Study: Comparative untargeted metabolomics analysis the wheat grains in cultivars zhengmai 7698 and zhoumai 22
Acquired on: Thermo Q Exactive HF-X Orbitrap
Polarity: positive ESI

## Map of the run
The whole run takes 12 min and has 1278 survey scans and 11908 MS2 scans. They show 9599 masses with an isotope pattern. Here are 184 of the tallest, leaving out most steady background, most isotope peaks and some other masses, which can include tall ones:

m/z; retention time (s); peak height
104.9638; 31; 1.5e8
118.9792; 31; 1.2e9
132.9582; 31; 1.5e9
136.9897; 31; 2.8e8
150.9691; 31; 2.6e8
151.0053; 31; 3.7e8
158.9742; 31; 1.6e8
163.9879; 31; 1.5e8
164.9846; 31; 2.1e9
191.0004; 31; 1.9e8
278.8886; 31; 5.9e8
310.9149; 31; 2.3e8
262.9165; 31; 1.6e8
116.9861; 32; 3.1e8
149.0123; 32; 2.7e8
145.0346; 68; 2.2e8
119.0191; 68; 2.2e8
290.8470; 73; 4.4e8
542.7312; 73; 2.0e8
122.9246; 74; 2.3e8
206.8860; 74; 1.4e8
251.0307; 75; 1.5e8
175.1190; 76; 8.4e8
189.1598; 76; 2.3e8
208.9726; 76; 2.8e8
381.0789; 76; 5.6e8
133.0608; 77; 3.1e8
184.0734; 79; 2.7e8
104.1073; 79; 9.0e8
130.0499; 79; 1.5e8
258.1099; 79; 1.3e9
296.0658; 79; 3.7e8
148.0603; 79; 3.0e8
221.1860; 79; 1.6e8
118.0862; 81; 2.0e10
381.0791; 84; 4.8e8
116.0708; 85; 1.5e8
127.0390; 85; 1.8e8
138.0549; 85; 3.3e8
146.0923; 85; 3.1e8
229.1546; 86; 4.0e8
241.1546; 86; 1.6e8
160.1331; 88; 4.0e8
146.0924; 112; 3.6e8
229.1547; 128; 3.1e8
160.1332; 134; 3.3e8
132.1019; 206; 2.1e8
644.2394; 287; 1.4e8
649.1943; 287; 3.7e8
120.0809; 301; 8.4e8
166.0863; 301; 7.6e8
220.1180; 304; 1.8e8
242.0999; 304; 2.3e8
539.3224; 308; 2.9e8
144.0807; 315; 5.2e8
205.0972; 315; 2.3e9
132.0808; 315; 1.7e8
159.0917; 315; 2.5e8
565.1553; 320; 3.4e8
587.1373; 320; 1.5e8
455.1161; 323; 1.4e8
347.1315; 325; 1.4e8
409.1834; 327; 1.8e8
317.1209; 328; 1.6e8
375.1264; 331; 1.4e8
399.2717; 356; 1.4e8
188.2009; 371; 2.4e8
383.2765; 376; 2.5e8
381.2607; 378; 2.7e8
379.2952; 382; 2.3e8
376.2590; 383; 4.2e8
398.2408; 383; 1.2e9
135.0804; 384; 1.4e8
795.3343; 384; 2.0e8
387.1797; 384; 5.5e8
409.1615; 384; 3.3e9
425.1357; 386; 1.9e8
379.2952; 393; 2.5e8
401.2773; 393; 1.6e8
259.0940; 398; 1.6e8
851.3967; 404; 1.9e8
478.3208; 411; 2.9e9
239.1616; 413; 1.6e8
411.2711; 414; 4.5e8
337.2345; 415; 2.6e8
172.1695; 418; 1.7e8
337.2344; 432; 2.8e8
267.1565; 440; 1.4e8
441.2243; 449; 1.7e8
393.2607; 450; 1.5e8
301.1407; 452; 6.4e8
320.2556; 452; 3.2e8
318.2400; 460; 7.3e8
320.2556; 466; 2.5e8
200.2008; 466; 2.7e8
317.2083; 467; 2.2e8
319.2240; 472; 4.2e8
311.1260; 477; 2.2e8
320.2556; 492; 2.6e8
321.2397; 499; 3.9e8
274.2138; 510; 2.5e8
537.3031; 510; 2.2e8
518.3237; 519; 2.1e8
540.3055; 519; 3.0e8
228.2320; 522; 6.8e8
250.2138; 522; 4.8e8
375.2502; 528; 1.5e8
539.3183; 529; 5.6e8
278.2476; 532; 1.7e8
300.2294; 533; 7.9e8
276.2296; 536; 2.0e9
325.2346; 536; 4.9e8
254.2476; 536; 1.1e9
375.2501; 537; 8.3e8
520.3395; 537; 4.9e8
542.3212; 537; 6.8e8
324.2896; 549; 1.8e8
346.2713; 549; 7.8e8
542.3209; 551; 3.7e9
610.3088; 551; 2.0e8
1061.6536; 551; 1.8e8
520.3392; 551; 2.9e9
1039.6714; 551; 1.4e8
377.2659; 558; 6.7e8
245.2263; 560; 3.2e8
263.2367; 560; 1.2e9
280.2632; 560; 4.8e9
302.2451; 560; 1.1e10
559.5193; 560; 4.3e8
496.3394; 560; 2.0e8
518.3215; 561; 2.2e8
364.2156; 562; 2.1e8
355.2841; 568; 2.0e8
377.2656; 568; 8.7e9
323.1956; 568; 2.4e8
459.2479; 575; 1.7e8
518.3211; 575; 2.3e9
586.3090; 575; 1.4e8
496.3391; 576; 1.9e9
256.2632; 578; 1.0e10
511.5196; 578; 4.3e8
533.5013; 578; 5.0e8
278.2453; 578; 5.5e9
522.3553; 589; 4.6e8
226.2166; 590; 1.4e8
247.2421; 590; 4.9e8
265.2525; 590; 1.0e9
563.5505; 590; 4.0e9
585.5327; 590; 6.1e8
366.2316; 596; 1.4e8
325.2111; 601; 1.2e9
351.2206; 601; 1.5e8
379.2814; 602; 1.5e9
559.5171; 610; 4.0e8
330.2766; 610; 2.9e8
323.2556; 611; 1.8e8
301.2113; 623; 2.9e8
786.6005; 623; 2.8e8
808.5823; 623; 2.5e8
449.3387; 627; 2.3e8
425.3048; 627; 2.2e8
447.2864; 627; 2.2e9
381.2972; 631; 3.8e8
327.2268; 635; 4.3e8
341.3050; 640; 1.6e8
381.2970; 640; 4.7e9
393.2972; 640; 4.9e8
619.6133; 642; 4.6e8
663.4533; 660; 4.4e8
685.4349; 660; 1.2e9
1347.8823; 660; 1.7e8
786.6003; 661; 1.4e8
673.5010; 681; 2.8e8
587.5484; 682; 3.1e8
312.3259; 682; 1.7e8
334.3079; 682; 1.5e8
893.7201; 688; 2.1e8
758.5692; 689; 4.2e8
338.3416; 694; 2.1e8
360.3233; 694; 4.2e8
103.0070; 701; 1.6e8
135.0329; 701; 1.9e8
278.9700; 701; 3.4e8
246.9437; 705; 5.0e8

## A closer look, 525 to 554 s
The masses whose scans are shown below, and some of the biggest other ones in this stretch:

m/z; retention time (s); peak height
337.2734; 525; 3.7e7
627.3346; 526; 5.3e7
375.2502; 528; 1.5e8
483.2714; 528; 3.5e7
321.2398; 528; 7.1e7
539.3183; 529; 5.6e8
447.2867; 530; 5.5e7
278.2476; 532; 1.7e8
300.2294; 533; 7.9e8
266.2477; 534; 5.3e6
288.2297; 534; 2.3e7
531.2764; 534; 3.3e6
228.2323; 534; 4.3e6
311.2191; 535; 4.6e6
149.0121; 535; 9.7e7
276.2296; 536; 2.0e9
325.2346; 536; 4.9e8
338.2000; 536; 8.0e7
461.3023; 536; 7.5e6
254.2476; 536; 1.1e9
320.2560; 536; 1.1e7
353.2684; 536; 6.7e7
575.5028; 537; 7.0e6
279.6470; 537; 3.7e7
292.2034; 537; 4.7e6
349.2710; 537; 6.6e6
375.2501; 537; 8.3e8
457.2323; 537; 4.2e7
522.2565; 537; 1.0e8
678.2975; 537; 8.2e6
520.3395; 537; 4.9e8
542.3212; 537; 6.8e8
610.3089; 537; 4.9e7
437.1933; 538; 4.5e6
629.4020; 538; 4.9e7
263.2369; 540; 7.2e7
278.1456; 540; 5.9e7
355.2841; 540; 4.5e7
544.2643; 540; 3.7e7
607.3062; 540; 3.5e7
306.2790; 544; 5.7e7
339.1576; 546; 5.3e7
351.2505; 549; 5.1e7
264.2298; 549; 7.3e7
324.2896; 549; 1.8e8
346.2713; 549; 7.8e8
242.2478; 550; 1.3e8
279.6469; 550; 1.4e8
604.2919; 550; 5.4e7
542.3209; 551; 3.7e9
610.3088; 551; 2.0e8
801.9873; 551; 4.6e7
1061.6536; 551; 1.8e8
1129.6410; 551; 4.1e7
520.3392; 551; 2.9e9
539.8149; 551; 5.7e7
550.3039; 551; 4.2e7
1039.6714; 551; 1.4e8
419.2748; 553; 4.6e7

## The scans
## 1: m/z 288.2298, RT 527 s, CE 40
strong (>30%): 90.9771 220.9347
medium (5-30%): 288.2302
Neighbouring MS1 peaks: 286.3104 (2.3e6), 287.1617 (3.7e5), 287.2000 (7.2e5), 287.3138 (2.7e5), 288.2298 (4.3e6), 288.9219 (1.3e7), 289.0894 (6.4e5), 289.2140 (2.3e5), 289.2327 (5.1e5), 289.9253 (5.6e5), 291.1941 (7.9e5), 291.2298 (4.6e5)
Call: The ion is C17H31NNaO+. This ion alone may not settle the call. Some main peaks are unassigned, so the spectrum may be mixed. The spectrum may be mixed.

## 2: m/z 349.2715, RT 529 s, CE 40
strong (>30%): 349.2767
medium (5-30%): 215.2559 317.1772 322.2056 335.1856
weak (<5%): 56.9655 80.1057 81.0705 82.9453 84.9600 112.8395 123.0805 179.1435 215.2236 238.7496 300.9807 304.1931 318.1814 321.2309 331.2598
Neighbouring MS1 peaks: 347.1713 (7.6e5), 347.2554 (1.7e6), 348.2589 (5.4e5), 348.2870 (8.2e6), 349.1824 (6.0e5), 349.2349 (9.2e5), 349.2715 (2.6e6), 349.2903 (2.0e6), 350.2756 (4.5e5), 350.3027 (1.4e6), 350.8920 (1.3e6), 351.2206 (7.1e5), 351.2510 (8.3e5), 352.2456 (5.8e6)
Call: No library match. Formula: undetermined. By mass alone: 123.0805 C8H11O+, 81.0705 C6H9+. The spectrum may be mixed.

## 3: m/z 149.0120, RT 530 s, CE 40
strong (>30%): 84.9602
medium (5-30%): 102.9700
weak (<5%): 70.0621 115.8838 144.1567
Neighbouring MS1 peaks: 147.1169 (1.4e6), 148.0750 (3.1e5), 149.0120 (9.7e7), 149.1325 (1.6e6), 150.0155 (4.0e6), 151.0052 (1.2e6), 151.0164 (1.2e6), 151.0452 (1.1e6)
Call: Likely inorganic or metal-containing ion.

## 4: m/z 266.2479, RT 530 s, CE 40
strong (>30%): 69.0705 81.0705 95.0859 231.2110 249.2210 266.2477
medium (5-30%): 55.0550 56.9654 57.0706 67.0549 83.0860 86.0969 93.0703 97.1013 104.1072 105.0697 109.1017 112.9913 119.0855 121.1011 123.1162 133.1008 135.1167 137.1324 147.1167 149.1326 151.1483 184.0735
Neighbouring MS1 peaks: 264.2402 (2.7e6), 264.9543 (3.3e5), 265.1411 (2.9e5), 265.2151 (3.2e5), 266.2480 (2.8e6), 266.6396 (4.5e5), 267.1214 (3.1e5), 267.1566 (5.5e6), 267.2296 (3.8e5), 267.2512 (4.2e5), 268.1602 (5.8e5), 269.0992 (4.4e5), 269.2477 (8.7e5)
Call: The ion is C17H32NO+.
Peak assignments:
  m/z 266.2477 C17H32NO+ precursor
  m/z 231.2110 C17H27+
  m/z 151.1483 C11H19+
  m/z 149.1326 C11H17+
  m/z 137.1324 C10H17+
  m/z 135.1167 C10H15+
  m/z 133.1008 C10H13+
  m/z 123.1162 C9H15+
  m/z 121.1011 C9H13+
  m/z 119.0855 C9H11+
  m/z 109.1017 C8H13+
  m/z 105.0697 C8H9+
  m/z 104.1072 C5H14NO+
  m/z 97.1013 C7H13+
  m/z 95.0859 C7H11+
  m/z 93.0703 C7H9+
  m/z 86.0969 C5H12N+
  m/z 83.0860 C6H11+
  m/z 81.0705 C6H9+
  m/z 69.0705 C5H9+
  m/z 67.0549 C5H7+
  m/z 57.0706 C4H9+
  m/z 55.0550 C4H7+

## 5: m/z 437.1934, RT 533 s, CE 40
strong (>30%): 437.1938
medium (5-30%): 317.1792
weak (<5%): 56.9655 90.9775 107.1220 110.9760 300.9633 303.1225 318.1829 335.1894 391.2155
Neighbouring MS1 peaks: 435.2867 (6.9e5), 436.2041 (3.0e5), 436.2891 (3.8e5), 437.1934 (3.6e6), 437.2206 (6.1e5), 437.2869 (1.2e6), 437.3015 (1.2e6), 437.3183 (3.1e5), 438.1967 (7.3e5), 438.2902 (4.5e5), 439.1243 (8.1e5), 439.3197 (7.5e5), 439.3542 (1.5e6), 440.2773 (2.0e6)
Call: Best ion formula, uncertain: C24H30NaO6+. This scan alone may not settle the call.

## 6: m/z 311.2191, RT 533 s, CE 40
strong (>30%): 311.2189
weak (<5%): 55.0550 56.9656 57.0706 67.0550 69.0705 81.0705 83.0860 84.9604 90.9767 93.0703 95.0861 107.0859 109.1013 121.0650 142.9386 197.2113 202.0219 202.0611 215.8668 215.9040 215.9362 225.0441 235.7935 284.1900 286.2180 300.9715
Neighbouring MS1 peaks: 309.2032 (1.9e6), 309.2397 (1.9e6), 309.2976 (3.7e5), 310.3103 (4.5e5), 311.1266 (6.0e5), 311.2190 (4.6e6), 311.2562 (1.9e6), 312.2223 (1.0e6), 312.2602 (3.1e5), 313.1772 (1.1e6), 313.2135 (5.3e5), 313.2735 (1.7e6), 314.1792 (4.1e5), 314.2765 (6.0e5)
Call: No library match. Formula: undetermined. By mass alone: 109.1013 C8H13+, 107.0859 C8H11+, 95.0861 C7H11+, 93.0703 C7H9+, 83.0860 C6H11+, 81.0705 C6H9+, 69.0705 C5H9+, 57.0706 C4H9+.

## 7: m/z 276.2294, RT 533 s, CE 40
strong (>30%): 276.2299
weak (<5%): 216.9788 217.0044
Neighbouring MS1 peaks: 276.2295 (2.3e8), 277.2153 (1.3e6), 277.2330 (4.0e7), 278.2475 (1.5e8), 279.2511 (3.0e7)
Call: The ion is C16H31NNaO+. This ion alone may not settle the call.

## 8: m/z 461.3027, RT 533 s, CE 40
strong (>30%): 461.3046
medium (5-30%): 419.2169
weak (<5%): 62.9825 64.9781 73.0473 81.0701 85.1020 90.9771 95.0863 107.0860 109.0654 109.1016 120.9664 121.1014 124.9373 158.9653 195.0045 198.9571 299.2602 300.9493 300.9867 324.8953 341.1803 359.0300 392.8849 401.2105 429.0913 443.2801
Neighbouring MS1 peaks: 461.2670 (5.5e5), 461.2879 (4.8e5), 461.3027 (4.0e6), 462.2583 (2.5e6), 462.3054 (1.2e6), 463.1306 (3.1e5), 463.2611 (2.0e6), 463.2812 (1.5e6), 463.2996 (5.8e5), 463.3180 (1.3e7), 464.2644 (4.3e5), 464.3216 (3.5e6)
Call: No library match. Formula: undetermined. By mass alone: 121.1014 C9H13+, 109.1016 C8H13+, 109.0654 C7H9O+, 107.0860 C8H11+, 95.0863 C7H11+, 85.1020 C6H13+, 81.0701 C6H9+.

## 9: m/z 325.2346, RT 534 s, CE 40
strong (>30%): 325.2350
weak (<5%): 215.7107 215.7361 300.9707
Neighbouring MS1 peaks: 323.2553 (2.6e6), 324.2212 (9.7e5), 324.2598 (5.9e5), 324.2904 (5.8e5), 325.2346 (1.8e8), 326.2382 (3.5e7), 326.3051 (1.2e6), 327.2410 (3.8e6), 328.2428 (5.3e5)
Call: The ion is C17H34NaO4+. This ion alone may not settle the call.

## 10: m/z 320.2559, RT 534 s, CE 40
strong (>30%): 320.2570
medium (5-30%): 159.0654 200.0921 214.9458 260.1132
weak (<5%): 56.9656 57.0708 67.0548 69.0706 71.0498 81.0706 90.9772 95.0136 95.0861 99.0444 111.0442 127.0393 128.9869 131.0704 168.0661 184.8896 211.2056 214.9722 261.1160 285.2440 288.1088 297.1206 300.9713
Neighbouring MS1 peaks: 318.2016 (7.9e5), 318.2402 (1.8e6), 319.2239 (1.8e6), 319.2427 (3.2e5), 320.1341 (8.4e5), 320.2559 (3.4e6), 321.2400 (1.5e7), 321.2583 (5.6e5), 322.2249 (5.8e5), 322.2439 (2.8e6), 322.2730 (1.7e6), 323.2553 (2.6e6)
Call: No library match. Formula: undetermined. By mass alone: 131.0704 C6H11O3+, 111.0442 C6H7O2+, 99.0444 C5H7O2+, 95.0861 C7H11+, 95.0136 C5H3O2+, 81.0706 C6H9+, 71.0498 C4H7O+, 69.0706 C5H9+, 67.0548 C5H7+.

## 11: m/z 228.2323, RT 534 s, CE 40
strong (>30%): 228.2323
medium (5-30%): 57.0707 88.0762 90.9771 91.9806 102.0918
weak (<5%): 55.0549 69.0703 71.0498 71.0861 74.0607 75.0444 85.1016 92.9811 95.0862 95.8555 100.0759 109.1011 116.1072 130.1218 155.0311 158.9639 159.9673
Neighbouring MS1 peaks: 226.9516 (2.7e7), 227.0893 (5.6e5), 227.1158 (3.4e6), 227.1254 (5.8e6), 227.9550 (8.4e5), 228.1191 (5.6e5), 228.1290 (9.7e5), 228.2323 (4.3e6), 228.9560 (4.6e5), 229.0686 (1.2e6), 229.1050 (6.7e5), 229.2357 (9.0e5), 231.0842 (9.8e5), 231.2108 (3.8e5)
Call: The ion is C14H30NO+.
Peak assignments:
  m/z 228.2323 C14H30NO+ precursor
  m/z 116.1072 C6H14NO+
  m/z 109.1011 C8H13+
  m/z 102.0918 C5H12NO+
  m/z 100.0759 C5H10NO+
  m/z 95.0862 C7H11+
  m/z 88.0762 C4H10NO+
  m/z 85.1016 C6H13+
  m/z 74.0607 C3H8NO+
  m/z 71.0861 C5H11+
  m/z 71.0498 C4H7O+
  m/z 69.0703 C5H9+
  m/z 57.0707 C4H9+
  m/z 55.0549 C4H7+

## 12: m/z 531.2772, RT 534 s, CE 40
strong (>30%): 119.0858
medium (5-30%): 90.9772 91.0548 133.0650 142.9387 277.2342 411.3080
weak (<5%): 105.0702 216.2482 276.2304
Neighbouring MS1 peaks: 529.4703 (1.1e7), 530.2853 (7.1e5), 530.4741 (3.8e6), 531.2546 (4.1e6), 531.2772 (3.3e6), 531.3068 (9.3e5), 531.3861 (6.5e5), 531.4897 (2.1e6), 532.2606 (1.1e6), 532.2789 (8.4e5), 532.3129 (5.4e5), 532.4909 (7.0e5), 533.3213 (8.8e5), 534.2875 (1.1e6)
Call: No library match. Formula: undetermined. By mass alone: 119.0858 C9H11+, 91.0548 C7H7+. The spectrum may be mixed.

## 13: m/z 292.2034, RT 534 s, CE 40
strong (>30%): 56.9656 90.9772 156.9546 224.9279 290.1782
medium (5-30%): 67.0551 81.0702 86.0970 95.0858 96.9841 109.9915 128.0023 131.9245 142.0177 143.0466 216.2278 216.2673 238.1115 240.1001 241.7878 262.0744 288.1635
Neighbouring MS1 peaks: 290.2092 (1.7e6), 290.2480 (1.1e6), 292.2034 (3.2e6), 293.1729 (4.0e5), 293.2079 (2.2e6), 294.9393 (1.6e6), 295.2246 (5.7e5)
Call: Appears at about the same time as scan 7, and the two masses fit one molecule, C16H31NO, as [M+Na]+ there and [M+K]+ here. From this scan alone: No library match. Formula: undetermined. By mass alone: 95.0858 C7H11+, 86.0970 C5H12N+, 81.0702 C6H9+.

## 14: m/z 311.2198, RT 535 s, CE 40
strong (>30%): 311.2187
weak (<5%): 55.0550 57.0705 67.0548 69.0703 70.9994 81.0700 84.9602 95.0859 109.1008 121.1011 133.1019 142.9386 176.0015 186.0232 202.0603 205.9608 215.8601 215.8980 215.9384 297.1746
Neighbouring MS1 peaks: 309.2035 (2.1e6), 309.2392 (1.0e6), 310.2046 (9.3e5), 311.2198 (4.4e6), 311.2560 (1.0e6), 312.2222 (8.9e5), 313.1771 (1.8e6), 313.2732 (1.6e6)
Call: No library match. Formula: undetermined. By mass alone: 121.1011 C9H13+, 95.0859 C7H11+, 81.0700 C6H9+, 69.0703 C5H9+, 67.0548 C5H7+, 57.0705 C4H9+.

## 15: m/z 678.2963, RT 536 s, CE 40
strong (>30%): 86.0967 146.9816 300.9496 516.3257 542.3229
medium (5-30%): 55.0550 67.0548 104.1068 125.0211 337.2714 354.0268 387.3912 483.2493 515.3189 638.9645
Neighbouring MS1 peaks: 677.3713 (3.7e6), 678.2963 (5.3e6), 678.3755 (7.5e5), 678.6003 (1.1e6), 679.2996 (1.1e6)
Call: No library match. Formula: undetermined. By mass alone: 104.1068 C5H14NO+, 86.0967 C5H12N+, 67.0548 C5H7+.

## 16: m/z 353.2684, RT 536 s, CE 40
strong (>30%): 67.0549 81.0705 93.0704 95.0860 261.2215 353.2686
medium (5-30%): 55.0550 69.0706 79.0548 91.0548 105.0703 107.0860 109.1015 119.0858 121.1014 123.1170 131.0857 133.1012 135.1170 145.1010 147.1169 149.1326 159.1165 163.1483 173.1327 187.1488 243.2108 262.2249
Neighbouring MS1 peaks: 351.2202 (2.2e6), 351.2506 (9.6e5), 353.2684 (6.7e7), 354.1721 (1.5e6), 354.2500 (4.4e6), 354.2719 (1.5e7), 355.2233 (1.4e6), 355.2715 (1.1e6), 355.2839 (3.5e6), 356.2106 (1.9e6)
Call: Tentatively the lipid MG 18:3 (C21H36O4, [M+H]+).
Peak assignments:
  m/z 353.2686 C21H37O4+ precursor
  m/z 261.2215 C18H29O+
  m/z 243.2108 C18H27+
  m/z 187.1488 C14H19+
  m/z 173.1327 C13H17+
  m/z 163.1483 C12H19+
  m/z 159.1165 C12H15+
  m/z 149.1326 C11H17+
  m/z 147.1169 C11H15+
  m/z 145.1010 C11H13+
  m/z 135.1170 C10H15+
  m/z 133.1012 C10H13+
  m/z 131.0857 C10H11+
  m/z 123.1170 C9H15+
  m/z 121.1014 C9H13+
  m/z 119.0858 C9H11+
  m/z 109.1015 C8H13+
  m/z 107.0860 C8H11+
  m/z 105.0703 C8H9+
  m/z 95.0860 C7H11+
  m/z 93.0704 C7H9+
  m/z 91.0548 C7H7+
  m/z 81.0705 C6H9+
  m/z 79.0548 C6H7+
  m/z 69.0706 C5H9+
  m/z 67.0549 C5H7+
  m/z 55.0550 C4H7+

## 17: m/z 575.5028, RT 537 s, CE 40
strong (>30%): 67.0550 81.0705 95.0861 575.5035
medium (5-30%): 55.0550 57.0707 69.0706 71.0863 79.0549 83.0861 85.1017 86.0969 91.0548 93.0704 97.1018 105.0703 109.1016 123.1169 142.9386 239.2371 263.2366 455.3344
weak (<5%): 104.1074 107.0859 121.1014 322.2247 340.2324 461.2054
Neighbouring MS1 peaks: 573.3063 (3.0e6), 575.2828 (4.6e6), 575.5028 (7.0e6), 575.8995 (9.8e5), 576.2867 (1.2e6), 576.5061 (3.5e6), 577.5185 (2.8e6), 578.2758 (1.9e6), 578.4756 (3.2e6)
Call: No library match. Formula: undetermined. By mass alone: 123.1169 C9H15+, 121.1014 C9H13+, 109.1016 C8H13+, 107.0859 C8H11+, 105.0703 C8H9+, 104.1074 C5H14NO+, 97.1018 C7H13+, 95.0861 C7H11+, 93.0704 C7H9+, 91.0548 C7H7+, 86.0969 C5H12N+, 85.1017 C6H13+, 83.0861 C6H11+, 81.0705 C6H9+, 79.0549 C6H7+, 71.0863 C5H11+, 69.0706 C5H9+, 67.0550 C5H7+.

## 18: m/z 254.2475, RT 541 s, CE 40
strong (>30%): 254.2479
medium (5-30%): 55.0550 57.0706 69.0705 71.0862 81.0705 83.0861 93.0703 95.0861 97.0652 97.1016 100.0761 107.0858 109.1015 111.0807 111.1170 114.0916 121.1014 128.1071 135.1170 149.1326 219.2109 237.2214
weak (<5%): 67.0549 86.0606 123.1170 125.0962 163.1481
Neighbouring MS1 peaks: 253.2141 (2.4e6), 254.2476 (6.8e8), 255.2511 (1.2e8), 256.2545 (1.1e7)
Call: Appears at about the same time as scan 7, and together they fit one molecule, C16H31NO, as [M+Na]+ there and [M+H]+ here. The ion is then C16H32NO+.
Peak assignments:
  m/z 254.2479 C16H32NO+ precursor
  m/z 237.2214 C16H29O+
  m/z 219.2109 C16H27+
  m/z 135.1170 C10H15+
  m/z 128.1071 C7H14NO+
  m/z 125.0962 C8H13O+
  m/z 123.1170 C9H15+
  m/z 121.1014 C9H13+
  m/z 114.0916 C6H12NO+
  m/z 111.1170 C8H15+
  m/z 111.0807 C7H11O+
  m/z 109.1015 C8H13+
  m/z 107.0858 C8H11+
  m/z 100.0761 C5H10NO+
  m/z 97.1016 C7H13+
  m/z 97.0652 C6H9O+
  m/z 95.0861 C7H11+
  m/z 93.0703 C7H9+
  m/z 86.0606 C4H8NO+
  m/z 83.0861 C6H11+
  m/z 81.0705 C6H9+
  m/z 71.0862 C5H11+
  m/z 69.0705 C5H9+
  m/z 67.0549 C5H7+
  m/z 57.0706 C4H9+
  m/z 55.0550 C4H7+

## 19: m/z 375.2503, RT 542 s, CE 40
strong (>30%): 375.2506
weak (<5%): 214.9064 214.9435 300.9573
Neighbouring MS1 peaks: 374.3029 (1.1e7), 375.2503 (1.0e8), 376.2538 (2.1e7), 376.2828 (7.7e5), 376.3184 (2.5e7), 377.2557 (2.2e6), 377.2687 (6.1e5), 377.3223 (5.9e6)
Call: Comes out with scan 16, and together they fit one molecule, C21H36O4, as [M+H]+ there and [M+Na]+ here. That would make the ion C21H36NaO4+.

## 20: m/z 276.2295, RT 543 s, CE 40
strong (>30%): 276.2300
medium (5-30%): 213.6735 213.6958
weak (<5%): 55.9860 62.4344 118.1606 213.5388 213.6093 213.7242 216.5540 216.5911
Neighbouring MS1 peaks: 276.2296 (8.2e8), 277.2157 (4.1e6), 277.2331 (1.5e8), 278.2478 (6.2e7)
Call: Comes out with scan 18, and together they fit one molecule, C16H31NO, as [M+H]+ there and [M+Na]+ here. The ion is then C16H31NNaO+.

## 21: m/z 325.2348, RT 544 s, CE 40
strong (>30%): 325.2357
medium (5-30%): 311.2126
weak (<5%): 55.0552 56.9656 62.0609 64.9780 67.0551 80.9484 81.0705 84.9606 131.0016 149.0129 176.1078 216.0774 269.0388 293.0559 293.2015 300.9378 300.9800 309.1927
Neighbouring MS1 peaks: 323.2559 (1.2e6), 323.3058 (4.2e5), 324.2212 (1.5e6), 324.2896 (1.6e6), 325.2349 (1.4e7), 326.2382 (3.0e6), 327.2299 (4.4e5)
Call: The ion is C17H34NaO4+. This ion alone may not settle the call.

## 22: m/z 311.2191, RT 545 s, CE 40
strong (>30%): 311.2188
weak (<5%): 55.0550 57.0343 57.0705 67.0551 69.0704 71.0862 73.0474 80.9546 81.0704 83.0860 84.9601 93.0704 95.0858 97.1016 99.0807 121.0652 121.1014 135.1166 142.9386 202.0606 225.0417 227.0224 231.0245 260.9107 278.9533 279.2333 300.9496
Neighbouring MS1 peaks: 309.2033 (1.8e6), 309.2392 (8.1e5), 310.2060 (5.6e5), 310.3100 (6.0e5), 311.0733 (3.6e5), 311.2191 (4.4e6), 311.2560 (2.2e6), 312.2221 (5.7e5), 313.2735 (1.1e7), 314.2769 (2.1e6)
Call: Best ion formula, uncertain: C16H32NaO4+.
Peak assignments:
  m/z 311.2188 C16H32NaO4+ precursor
  m/z 135.1166 C10H15+
  m/z 121.1014 C9H13+
  m/z 121.0652 C8H9O+
  m/z 99.0807 C6H11O+
  m/z 97.1016 C7H13+
  m/z 95.0858 C7H11+
  m/z 93.0704 C7H9+
  m/z 83.0860 C6H11+
  m/z 81.0704 C6H9+
  m/z 71.0862 C5H11+
  m/z 69.0704 C5H9+
  m/z 67.0551 C5H7+
  m/z 57.0705 C4H9+
  m/z 57.0343 C3H5O+
  m/z 55.0550 C4H7+

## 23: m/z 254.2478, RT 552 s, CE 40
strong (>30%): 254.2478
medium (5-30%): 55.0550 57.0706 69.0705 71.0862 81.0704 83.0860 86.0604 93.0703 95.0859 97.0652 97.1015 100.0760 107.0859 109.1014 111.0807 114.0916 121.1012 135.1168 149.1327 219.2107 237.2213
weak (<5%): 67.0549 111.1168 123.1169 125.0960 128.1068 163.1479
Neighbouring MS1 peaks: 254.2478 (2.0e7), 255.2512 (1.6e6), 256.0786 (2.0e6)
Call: This mass peaks at the same time as that of scan 7, and together they fit one molecule, C16H31NO, as [M+Na]+ there and [M+H]+ here. That would make the ion C16H32NO+.
Peak assignments:
  m/z 254.2478 C16H32NO+ precursor
  m/z 237.2213 C16H29O+
  m/z 219.2107 C16H27+
  m/z 135.1168 C10H15+
  m/z 128.1068 C7H14NO+
  m/z 125.0960 C8H13O+
  m/z 123.1169 C9H15+
  m/z 121.1012 C9H13+
  m/z 114.0916 C6H12NO+
  m/z 111.1168 C8H15+
  m/z 111.0807 C7H11O+
  m/z 109.1014 C8H13+
  m/z 107.0859 C8H11+
  m/z 100.0760 C5H10NO+
  m/z 97.1015 C7H13+
  m/z 97.0652 C6H9O+
  m/z 95.0859 C7H11+
  m/z 93.0703 C7H9+
  m/z 86.0604 C4H8NO+
  m/z 83.0860 C6H11+
  m/z 81.0704 C6H9+
  m/z 71.0862 C5H11+
  m/z 69.0705 C5H9+
  m/z 67.0549 C5H7+
  m/z 57.0706 C4H9+
  m/z 55.0550 C4H7+

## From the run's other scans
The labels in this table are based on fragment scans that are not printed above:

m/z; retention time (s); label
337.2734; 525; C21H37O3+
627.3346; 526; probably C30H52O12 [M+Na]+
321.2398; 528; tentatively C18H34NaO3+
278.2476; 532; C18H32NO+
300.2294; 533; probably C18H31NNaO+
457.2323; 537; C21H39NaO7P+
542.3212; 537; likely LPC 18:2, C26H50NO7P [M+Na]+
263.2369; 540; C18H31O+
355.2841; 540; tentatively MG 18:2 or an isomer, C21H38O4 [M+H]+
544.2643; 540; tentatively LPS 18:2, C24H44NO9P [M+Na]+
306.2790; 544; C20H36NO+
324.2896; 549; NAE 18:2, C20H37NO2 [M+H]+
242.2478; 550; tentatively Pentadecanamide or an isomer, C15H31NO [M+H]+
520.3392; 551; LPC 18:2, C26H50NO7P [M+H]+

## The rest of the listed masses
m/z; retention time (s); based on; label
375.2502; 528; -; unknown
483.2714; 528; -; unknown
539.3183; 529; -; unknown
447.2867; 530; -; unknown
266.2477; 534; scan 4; C17H32NO+
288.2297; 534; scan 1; probably C17H31NNaO+ (the spectrum may be mixed)
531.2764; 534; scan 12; unknown
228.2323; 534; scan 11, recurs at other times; C14H30NO+ (perhaps background, or a peak's tail)
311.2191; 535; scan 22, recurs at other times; tentatively C16H32NaO4+ (perhaps background, or a peak's tail)
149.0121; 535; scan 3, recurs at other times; probably an inorganic or metal-containing ion (perhaps background, or a peak's tail)
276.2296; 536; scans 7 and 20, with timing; probably [M+Na]+ of the molecule that gives 254.2476 (C16H31NO)
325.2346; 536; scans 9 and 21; probably C17H34NaO4+
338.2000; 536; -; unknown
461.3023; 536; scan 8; unknown
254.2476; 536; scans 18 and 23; probably C16H31NO [M+H]+
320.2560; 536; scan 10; unknown
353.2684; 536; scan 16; tentatively MG 18:3, C21H36O4 [M+H]+
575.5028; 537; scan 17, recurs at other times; unknown (perhaps background, or a peak's tail)
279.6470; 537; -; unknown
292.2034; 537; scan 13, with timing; probably [M+K]+ of the molecule that gives 254.2476 (C16H31NO)
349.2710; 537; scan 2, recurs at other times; unknown (perhaps background, or a peak's tail)
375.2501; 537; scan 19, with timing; probably [M+Na]+ of the molecule that gives 353.2684 (tentatively MG 18:3)
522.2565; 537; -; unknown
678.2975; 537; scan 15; unknown
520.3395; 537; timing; probably [M+H]+ of the molecule that gives 542.3212 (likely LPC 18:2)
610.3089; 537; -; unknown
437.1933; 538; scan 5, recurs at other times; tentatively C24H30NaO6+ (perhaps background, or a peak's tail)
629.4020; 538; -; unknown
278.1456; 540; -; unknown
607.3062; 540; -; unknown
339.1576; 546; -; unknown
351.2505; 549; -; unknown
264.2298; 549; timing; probably [M+Na]+ of the molecule that gives 242.2478 (tentatively Pentadecanamide or an isomer)
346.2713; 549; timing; probably [M+Na]+ of the molecule that gives 324.2896 (NAE 18:2)
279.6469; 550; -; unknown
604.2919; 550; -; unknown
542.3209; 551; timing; probably [M+Na]+ of the molecule that gives 520.3392 (LPC 18:2)
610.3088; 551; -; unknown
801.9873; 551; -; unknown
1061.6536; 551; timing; probably [2M+Na]+ of the molecule that gives 520.3392 (LPC 18:2)
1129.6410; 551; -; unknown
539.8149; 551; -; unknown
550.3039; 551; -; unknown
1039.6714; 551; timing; probably [2M+H]+ of the molecule that gives 520.3392 (LPC 18:2)
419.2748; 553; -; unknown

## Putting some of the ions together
- At 536 s, 2 masses probably come from one molecule, tentatively MG 18:3 (C21H36O4): 353.2684 [M+H]+ and 375.2501 [M+Na]+.
- At 536 s, 3 masses probably come from one molecule, C16H31NO: 254.2476 [M+H]+, 276.2296 [M+Na]+ and 292.2034 [M+K]+.
- At 537 s, 2 masses probably come from one molecule, likely LPC 18:2 (C26H50NO7P): 542.3212 [M+Na]+ and 520.3395 [M+H]+.
- At 549 s, 2 masses probably come from one molecule, NAE 18:2 (C20H37NO2): 324.2896 [M+H]+ and 346.2713 [M+Na]+.
- At 550 s, 2 masses probably come from one molecule, tentatively Pentadecanamide or an isomer (C15H31NO): 242.2478 [M+H]+ and 264.2298 [M+Na]+.
- At 551 s, 4 masses probably come from one molecule, LPC 18:2 (C26H50NO7P): 520.3392 [M+H]+, 542.3209 [M+Na]+, 1039.6714 [2M+H]+ and 1061.6536 [2M+Na]+.